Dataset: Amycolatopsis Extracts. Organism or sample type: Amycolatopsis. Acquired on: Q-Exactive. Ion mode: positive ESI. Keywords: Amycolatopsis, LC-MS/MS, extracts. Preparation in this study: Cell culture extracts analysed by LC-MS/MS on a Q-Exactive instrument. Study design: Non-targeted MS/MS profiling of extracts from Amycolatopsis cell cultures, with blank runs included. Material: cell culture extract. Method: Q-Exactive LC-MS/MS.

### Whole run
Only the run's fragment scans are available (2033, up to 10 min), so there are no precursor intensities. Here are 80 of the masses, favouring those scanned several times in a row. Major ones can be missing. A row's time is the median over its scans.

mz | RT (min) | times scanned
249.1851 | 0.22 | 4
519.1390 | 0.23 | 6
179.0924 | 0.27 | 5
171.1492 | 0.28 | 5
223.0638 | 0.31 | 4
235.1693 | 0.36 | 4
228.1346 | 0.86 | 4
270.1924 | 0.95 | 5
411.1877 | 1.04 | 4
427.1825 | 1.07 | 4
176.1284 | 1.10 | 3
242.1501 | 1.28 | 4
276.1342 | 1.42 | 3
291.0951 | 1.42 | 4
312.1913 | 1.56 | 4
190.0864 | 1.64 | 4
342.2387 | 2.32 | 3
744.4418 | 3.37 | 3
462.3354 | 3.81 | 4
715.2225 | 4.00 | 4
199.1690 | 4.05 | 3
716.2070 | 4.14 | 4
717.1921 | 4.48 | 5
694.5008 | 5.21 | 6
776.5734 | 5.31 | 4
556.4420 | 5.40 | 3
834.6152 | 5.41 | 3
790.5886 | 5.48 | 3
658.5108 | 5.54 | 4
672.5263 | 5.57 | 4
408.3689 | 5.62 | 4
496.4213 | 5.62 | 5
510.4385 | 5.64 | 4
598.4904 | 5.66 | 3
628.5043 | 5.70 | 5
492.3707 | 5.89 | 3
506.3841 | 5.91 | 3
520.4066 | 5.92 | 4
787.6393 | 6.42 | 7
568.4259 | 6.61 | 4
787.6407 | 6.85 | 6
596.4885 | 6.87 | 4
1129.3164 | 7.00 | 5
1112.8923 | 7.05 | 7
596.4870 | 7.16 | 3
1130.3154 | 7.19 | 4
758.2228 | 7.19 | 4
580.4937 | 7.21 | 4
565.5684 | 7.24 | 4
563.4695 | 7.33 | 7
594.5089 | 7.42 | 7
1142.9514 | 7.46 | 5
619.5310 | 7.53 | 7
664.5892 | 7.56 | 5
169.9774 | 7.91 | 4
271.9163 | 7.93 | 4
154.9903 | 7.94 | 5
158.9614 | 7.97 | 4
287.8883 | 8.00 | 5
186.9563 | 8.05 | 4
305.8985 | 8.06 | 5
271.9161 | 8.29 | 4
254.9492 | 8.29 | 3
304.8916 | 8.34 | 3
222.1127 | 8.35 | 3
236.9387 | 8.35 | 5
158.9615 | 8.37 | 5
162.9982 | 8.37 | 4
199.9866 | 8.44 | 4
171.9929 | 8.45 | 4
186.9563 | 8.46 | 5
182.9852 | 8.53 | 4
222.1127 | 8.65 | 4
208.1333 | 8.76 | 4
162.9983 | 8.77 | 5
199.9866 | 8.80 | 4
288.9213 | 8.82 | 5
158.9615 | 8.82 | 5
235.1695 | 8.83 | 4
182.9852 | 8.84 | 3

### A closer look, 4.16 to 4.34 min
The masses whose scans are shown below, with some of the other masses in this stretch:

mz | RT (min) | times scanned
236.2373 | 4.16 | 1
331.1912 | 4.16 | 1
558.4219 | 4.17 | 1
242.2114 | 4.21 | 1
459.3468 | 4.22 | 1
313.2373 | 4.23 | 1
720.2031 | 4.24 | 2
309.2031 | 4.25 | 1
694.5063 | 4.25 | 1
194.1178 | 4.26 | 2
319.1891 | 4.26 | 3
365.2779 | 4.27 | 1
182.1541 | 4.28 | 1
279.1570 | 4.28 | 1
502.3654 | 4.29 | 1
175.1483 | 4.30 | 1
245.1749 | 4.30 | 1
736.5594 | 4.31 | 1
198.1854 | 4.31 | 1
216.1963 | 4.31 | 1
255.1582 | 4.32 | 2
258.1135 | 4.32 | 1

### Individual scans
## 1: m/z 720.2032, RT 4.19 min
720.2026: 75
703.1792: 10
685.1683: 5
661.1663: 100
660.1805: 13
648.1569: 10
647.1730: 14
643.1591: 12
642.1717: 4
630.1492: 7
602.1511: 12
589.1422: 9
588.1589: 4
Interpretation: Candidate ion formulas, none certain: C35H34N3O14+, score 0.20. Mass differences fit C2H4O2 to 660.1805.

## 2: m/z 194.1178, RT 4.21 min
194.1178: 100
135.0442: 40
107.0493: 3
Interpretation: The ion is C11H16NO2+. Confidence 0.99.
Fragment ions:
- 107.0493 C7H7O+ (C4H9NO lost)
- 135.0442 C8H7O2+ (C3H9N lost)
- 194.1178 C11H16NO2+ precursor

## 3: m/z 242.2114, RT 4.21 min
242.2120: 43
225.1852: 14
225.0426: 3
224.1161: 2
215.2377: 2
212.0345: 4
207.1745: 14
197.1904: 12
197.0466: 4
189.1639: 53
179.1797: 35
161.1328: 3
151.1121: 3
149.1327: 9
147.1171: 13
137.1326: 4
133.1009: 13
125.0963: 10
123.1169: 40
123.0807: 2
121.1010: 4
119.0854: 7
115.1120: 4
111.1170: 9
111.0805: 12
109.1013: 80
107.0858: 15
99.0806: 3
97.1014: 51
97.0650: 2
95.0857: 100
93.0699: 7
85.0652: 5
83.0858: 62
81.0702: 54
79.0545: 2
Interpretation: The ion is C14H28NO2+. Confidence 1.00.
Fragment ions:
- 81.0702 C6H9+ (C8H19NO2 lost)
- 83.0858 C6H11+ (C8H17NO2 lost)
- 85.0652 C5H9O+ (C9H19NO lost)
- 93.0699 C7H9+
- 95.0857 C7H11+ (C7H17NO2 lost)
- 97.1014 C7H13+ (C7H15NO2 lost)
- 107.0858 C8H11+
- 109.1013 C8H13+ (C6H15NO2 lost)
- 111.0805 C7H11O+ (C7H17NO lost)
- 111.1170 C8H15+ (C6H13NO2 lost)
- 115.1120 C7H15O+ (C7H13NO lost)
- 119.0854 C9H11+
- 121.1010 C9H13+
- 123.1169 C9H15+ (C5H13NO2 lost)
- 125.0963 C8H13O+ (C6H15NO lost)
- 133.1009 C10H13+
- 137.1326 C10H17+ (C4H11NO2 lost)
- 147.1171 C11H15+
- 149.1327 C11H17+
- 179.1797 C13H23+ (CH5NO2 lost)
- 189.1639 C14H21+ (2 H2O + NH3 lost)
- 197.1904 C13H25O+ (CH3NO lost)
- 207.1745 C14H23O+ (H2O + NH3 lost)
- 225.1852 C14H25O2+ (NH3 lost)
- 242.2120 C14H28NO2+ precursor

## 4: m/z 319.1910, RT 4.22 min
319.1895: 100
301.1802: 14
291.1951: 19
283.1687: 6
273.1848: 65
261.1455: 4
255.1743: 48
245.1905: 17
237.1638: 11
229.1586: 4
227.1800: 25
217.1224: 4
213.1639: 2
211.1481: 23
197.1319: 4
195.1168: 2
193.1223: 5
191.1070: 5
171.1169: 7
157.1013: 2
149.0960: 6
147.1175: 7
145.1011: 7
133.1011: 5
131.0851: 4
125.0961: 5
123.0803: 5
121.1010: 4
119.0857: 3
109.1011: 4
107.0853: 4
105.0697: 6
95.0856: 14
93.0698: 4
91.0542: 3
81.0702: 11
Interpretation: The ion is C19H27O4+. Confidence 1.00.
Fragment ions:
- 81.0702 C6H9+
- 93.0698 C7H9+
- 95.0856 C7H11+
- 105.0697 C8H9+
- 107.0853 C8H11+
- 109.1011 C8H13+
- 121.1010 C9H13+ (C10H14O4 lost)
- 123.0803 C8H11O+ (C11H16O3 lost)
- 125.0961 C8H13O+ (C11H14O3 lost)
- 131.0851 C10H11+ (C9H16O4 lost)
- 133.1011 C10H13+ (C9H14O4 lost)
- 145.1011 C11H13+ (C8H14O4 lost)
- 147.1175 C11H15+ (C8H12O4 lost)
- 149.0960 C10H13O+ (C9H14O3 lost)
- 171.1169 C13H15+ (C6H12O4 lost)
- 191.1070 C12H15O2+ (C7H12O2 lost)
- 193.1223 C12H17O2+ (C7H10O2 lost)
- 197.1319 C15H17+ (C4H10O4 lost)
- 211.1481 C16H19+ (C3H8O4 lost)
- 217.1224 C14H17O2+ (C5H10O2 lost)
- 227.1800 C17H23+ (C2H4O4 lost)
- 229.1586 C16H21O+ (C3H6O3 lost)
- 237.1638 C18H21+
- 245.1905 C17H25O+ (C2H2O3 lost)
- 255.1743 C18H23O+ (CH2O2 + H2O lost)
- 273.1848 C18H25O2+ (CH2O2 lost)
- 283.1687 C19H23O2+ (2 H2O lost)
- 291.1951 C18H27O3+ (CO lost)
- 301.1802 C19H25O3+ (H2O lost)
- 319.1895 C19H27O4+ precursor

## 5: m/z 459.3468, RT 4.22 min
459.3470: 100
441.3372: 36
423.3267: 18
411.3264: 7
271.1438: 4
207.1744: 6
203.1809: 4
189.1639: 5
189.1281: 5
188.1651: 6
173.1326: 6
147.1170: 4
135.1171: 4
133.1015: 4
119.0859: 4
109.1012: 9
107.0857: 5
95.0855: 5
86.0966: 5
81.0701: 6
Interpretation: Formula only (level 4): ion C29H47O4+; adduct uncertain.
Fragment ions:
- 81.0701 C6H9+
- 95.0855 C7H11+
- 107.0857 C8H11+
- 109.1012 C8H13+
- 119.0859 C9H11+
- 133.1015 C10H13+
- 135.1171 C10H15+
- 147.1170 C11H15+
- 173.1326 C13H17+
- 189.1281 C13H17O+
- 189.1639 C14H21+
- 207.1744 C14H23O+
- 411.3264 C28H43O2+ (CH4O2 lost)
- 423.3267 C29H43O2+ (2 H2O lost)
- 441.3372 C29H45O3+ (H2O lost)
- 459.3470 C29H47O4+ precursor

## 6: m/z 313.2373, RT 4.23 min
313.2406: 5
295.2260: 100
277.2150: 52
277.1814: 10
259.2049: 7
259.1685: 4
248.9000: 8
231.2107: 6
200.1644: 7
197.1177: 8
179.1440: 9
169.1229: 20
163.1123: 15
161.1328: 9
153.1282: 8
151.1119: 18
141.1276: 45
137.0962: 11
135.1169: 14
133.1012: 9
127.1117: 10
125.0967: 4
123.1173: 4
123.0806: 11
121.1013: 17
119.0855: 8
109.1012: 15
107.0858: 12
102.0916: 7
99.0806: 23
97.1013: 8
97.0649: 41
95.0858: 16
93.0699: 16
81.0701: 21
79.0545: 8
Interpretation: The ion is C18H33O4+. Confidence 1.00.
Fragment ions:
- 79.0545 C6H7+
- 81.0701 C6H9+
- 93.0699 C7H9+
- 95.0858 C7H11+
- 97.0649 C6H9O+
- 97.1013 C7H13+
- 99.0806 C6H11O+
- 107.0858 C8H11+
- 109.1012 C8H13+
- 119.0855 C9H11+
- 121.1013 C9H13+ (C9H20O4 lost)
- 123.0806 C8H11O+ (C10H22O3 lost)
- 123.1173 C9H15+ (C9H18O4 lost)
- 125.0967 C8H13O+ (C10H20O3 lost)
- 127.1117 C8H15O+ (C10H18O3 lost)
- 133.1012 C10H13+
- 135.1169 C10H15+ (C8H18O4 lost)
- 137.0962 C9H13O+ (C9H20O3 lost)
- 141.1276 C9H17O+ (C9H16O3 lost)
- 151.1119 C10H15O+ (C8H18O3 lost)
- 153.1282 C10H17O+ (C8H16O3 lost)
- 161.1328 C12H17+
- 163.1123 C11H15O+
- 169.1229 C10H17O2+ (C8H16O2 lost)
- 179.1440 C12H19O+ (C6H14O3 lost)
- 197.1177 C11H17O3+ (C7H16O lost)
- 231.2107 C17H27+
- 259.2049 C18H27O+ (3 H2O lost)
- 277.2150 C18H29O2+ (2 H2O lost)
- 295.2260 C18H31O3+ (H2O lost)
- 313.2406 C18H33O4+ precursor

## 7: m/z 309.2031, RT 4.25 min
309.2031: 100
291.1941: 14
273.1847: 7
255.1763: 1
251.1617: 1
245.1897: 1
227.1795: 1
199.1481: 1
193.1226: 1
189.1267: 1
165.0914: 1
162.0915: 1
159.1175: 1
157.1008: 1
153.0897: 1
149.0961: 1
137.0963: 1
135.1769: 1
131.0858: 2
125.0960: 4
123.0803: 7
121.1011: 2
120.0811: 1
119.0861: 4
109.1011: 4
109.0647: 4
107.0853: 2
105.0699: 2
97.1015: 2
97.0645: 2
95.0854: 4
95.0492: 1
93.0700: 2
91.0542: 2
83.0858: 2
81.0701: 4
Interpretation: Best ion formula, uncertain: C16H30NaO4+. This scan alone may not settle the call. Confidence 0.70.
Fragment ions:
- 81.0701 C6H9+
- 83.0858 C6H11+
- 91.0542 C7H7+
- 93.0700 C7H9+
- 95.0492 C6H7O+
- 95.0854 C7H11+
- 97.0645 C6H9O+
- 97.1015 C7H13+
- 105.0699 C8H9+
- 107.0853 C8H11+
- 109.0647 C7H9O+
- 109.1011 C8H13+
- 119.0861 C9H11+
- 121.1011 C9H13+
- 123.0803 C8H11O+
- 125.0960 C8H13O+ (C8H17NaO3 lost)
- 131.0858 C10H11+
- 137.0963 C9H13O+
- 149.0961 C10H13O+
- 153.0897 C7H14NaO2+ (C9H16O2 lost)
- 157.1008 C12H13+
- 159.1175 C12H15+
- 165.0914 C10H13O2+
- 189.1267 C13H17O+
- 199.1481 C15H19+
- 251.1617 C13H24NaO3+ (C3H6O lost)
- 291.1941 C16H28NaO3+ (H2O lost)
- 309.2031 C16H30NaO4+ precursor

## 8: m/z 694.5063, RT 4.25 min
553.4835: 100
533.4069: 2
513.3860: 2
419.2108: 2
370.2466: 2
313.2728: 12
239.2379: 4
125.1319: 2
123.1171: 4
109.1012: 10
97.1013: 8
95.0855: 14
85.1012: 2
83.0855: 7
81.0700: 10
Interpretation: The ion is C36H73NO9P+. Confidence 0.99. Class: Glycerophospholipids.
Fragment ions:
- 81.0700 C6H9+
- 83.0855 C6H11+
- 95.0855 C7H11+
- 97.1013 C7H13+
- 109.1012 C8H13+
- 239.2379 C16H31O+
- 313.2728 C19H37O3+
- 553.4835 C34H65O5+ (C2H8NO4P lost)

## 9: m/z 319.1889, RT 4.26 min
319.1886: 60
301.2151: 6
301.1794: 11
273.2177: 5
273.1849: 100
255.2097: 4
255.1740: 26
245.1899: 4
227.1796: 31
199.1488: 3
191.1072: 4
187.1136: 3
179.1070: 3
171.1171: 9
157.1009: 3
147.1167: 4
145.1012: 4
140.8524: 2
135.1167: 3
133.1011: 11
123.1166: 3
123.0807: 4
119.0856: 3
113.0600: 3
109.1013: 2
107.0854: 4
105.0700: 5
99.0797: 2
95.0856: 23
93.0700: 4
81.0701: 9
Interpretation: Ion C19H27O4+, likely [M+H]+ of C19H26O4; structure open. Confidence 0.91.
Fragment ions:
- 81.0701 C6H9+
- 93.0700 C7H9+
- 95.0856 C7H11+
- 105.0700 C8H9+
- 123.0807 C8H11O+ (C11H16O3 lost)
- 133.1011 C10H13+ (C9H14O4 lost)
- 145.1012 C11H13+ (C8H14O4 lost)
- 171.1171 C13H15+ (C6H12O4 lost)
- 227.1796 C17H23+ (C2H4O4 lost)
- 255.1740 C18H23O+ (CH2O2 + H2O lost)
- 273.1849 C18H25O2+ (CH2O2 lost)
- 301.1794 C19H25O3+ (H2O lost)
- 319.1886 C19H27O4+ precursor

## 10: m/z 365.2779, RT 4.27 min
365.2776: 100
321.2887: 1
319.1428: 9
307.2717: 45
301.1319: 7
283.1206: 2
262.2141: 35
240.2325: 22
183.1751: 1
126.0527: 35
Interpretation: [M+Na]+ of C19H38N2O3: Lauramidopropyl betaine, CCCCCCCCCCCC(=O)NCCC[N+](C)(C)CC(=O)[O-], or an isomer much like it. Confidence 0.93. Class: Carboxylic acids and derivatives.
Fragment ions:
- 126.0527 C4H9NNaO2+
- 240.2325 C15H30NO+ (C4H8NNaO2 lost)
- 262.2141 C15H29NNaO+ (C4H9NO2 lost)
- 307.2717 C17H36N2NaO+ (C2H2O2 lost)
- 365.2776 C19H38N2NaO3+ precursor

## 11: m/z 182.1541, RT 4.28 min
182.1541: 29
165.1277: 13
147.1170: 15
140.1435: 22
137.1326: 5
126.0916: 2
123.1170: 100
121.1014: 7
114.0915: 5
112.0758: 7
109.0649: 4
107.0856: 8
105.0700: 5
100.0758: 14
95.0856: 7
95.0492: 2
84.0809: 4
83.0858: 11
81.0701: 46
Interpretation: The ion is C11H20NO+. Confidence 0.99.
Fragment ions:
- 81.0701 C6H9+ (C5H11NO lost)
- 83.0858 C6H11+ (C5H9NO lost)
- 84.0809 C5H10N+ (C6H10O lost)
- 95.0856 C7H11+ (C4H9NO lost)
- 100.0758 C5H10NO+ (C6H10 lost)
- 105.0700 C8H9+
- 107.0856 C8H11+ (C3H9NO lost)
- 109.0649 C7H9O+ (C4H11N lost)
- 112.0758 C6H10NO+ (C5H10 lost)
- 114.0915 C6H12NO+ (C5H8 lost)
- 121.1014 C9H13+ (C2H7NO lost)
- 123.1170 C9H15+ (C2H5NO lost)
- 137.1326 C10H17+ (CH3NO lost)
- 140.1435 C9H18N+ (C2H2O lost)
- 147.1170 C11H15+ (H2O + NH3 lost)
- 165.1277 C11H17O+ (NH3 lost)
- 182.1541 C11H20NO+ precursor

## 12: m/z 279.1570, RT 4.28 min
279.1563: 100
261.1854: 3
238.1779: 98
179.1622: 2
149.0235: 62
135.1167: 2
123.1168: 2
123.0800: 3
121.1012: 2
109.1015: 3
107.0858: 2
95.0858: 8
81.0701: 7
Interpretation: Best ion formula, uncertain: C14H24NaO4+. This spectrum alone may not be enough to confirm it.

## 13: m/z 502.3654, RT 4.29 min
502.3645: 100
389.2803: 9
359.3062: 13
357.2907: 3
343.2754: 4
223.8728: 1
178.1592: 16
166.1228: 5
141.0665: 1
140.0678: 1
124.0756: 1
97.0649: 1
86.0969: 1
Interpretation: Candidate ion formulas, none certain: C29H48N3O4+, score 0.13.

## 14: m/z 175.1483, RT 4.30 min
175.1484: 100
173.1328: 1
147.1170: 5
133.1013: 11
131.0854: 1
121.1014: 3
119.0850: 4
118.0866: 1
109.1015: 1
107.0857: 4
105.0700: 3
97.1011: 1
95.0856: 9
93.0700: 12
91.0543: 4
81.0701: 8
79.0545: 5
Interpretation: The ion is C13H19+. Confidence 1.00.
Fragment ions:
- 79.0545 C6H7+ (C7H12 lost)
- 81.0701 C6H9+ (C7H10 lost)
- 91.0543 C7H7+ (C6H12 lost)
- 93.0700 C7H9+ (C6H10 lost)
- 95.0856 C7H11+ (C6H8 lost)
- 97.1011 C7H13+ (C6H6 lost)
- 105.0700 C8H9+ (C5H10 lost)
- 107.0857 C8H11+ (C5H8 lost)
- 109.1015 C8H13+ (C5H6 lost)
- 119.0850 C9H11+ (C4H8 lost)
- 121.1014 C9H13+ (C4H6 lost)
- 131.0854 C10H11+ (C3H8 lost)
- 133.1013 C10H13+ (C3H6 lost)
- 147.1170 C11H15+ (C2H4 lost)
- 175.1484 C13H19+ precursor

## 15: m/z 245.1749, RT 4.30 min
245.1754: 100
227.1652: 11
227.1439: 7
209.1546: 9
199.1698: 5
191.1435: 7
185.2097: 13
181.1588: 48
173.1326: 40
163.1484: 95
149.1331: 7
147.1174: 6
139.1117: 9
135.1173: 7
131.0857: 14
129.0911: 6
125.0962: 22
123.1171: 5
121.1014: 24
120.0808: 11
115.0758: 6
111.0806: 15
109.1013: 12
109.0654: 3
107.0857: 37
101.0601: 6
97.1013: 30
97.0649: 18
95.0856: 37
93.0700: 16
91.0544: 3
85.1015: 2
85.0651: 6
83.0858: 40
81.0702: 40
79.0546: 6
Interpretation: C13H24O4, [M+H]+: Brassylic acid or an isomer (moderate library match). O=C(O)CCCCCCCCCCCC(=O)O Lipid shorthand: FA 13:1;O2. Chain isomers are possible. Belongs to Fatty Acyls.
Fragment ions:
- 79.0546 C6H7+
- 81.0702 C6H9+ (C7H16O4 lost)
- 83.0858 C6H11+ (C7H14O4 lost)
- 85.0651 C5H9O+ (C8H16O3 lost)
- 85.1015 C6H13+ (C7H12O4 lost)
- 91.0544 C7H7+
- 93.0700 C7H9+
- 95.0856 C7H11+ (C6H14O4 lost)
- 97.0649 C6H9O+ (C7H16O3 lost)
- 97.1013 C7H13+ (C6H12O4 lost)
- 101.0601 C5H9O2+ (C8H16O2 lost)
- 107.0857 C8H11+
- 109.1013 C8H13+ (C5H12O4 lost)
- 111.0806 C7H11O+ (C6H14O3 lost)
- 115.0758 C6H11O2+ (C7H14O2 lost)
- 121.1014 C9H13+
- 123.1171 C9H15+ (C4H10O4 lost)
- 125.0962 C8H13O+ (C5H12O3 lost)
- 129.0911 C7H13O2+ (C6H12O2 lost)
- 131.0857 C10H11+
- 135.1173 C10H15+
- 139.1117 C9H15O+ (C4H10O3 lost)
- 147.1174 C11H15+
- 149.1331 C11H17+
- 163.1484 C12H19+
- 173.1326 C13H17+
- 181.1588 C12H21O+ (CH2O2 + H2O lost)
- 191.1435 C13H19O+ (3 H2O lost)
- 199.1698 C12H23O2+ (CH2O2 lost)
- 209.1546 C13H21O2+ (2 H2O lost)
- 227.1652 C13H23O3+ (H2O lost)
- 245.1754 C13H25O4+ precursor

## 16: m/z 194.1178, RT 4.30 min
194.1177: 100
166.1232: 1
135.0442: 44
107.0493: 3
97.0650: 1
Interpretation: The ion is C11H16NO2+. Confidence 0.99.
Fragment ions:
- 107.0493 C7H7O+ (C4H9NO lost)
- 135.0442 C8H7O2+ (C3H9N lost)
- 194.1177 C11H16NO2+ precursor

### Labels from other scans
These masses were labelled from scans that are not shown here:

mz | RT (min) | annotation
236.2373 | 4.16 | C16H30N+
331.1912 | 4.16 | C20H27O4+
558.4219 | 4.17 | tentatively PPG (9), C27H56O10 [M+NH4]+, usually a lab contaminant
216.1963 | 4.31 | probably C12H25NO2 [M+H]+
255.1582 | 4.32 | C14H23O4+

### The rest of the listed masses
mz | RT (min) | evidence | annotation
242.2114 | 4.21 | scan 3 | C14H28NO2+
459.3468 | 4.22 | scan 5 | C29H47O4+
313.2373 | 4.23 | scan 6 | C18H33O4+
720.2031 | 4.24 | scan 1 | unknown
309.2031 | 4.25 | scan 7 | tentatively C16H30NaO4+
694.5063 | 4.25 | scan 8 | C36H73NO9P+
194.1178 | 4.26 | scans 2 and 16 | C11H16NO2+
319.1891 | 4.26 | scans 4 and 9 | probably C19H26O4 [M+H]+
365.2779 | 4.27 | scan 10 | Lauramidopropyl betaine or an isomer, C19H38N2O3 [M+Na]+, usually a lab contaminant
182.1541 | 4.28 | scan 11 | C11H20NO+
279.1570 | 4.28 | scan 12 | tentatively C14H24NaO4+
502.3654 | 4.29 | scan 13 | unknown
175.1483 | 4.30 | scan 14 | C13H19+
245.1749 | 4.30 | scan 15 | tentatively Brassylic acid or an isomer, C13H24O4 [M+H]+, usually a lab contaminant
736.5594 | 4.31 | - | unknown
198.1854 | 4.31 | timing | probably [M+H-H2O]+ of the molecule that gives 216.1963 (C12H25NO2)
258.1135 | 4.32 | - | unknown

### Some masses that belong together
- At 4.31 min, 2 masses probably come from one molecule, C12H25NO2: 216.1963 [M+H]+ and 198.1854 [M+H-H2O]+.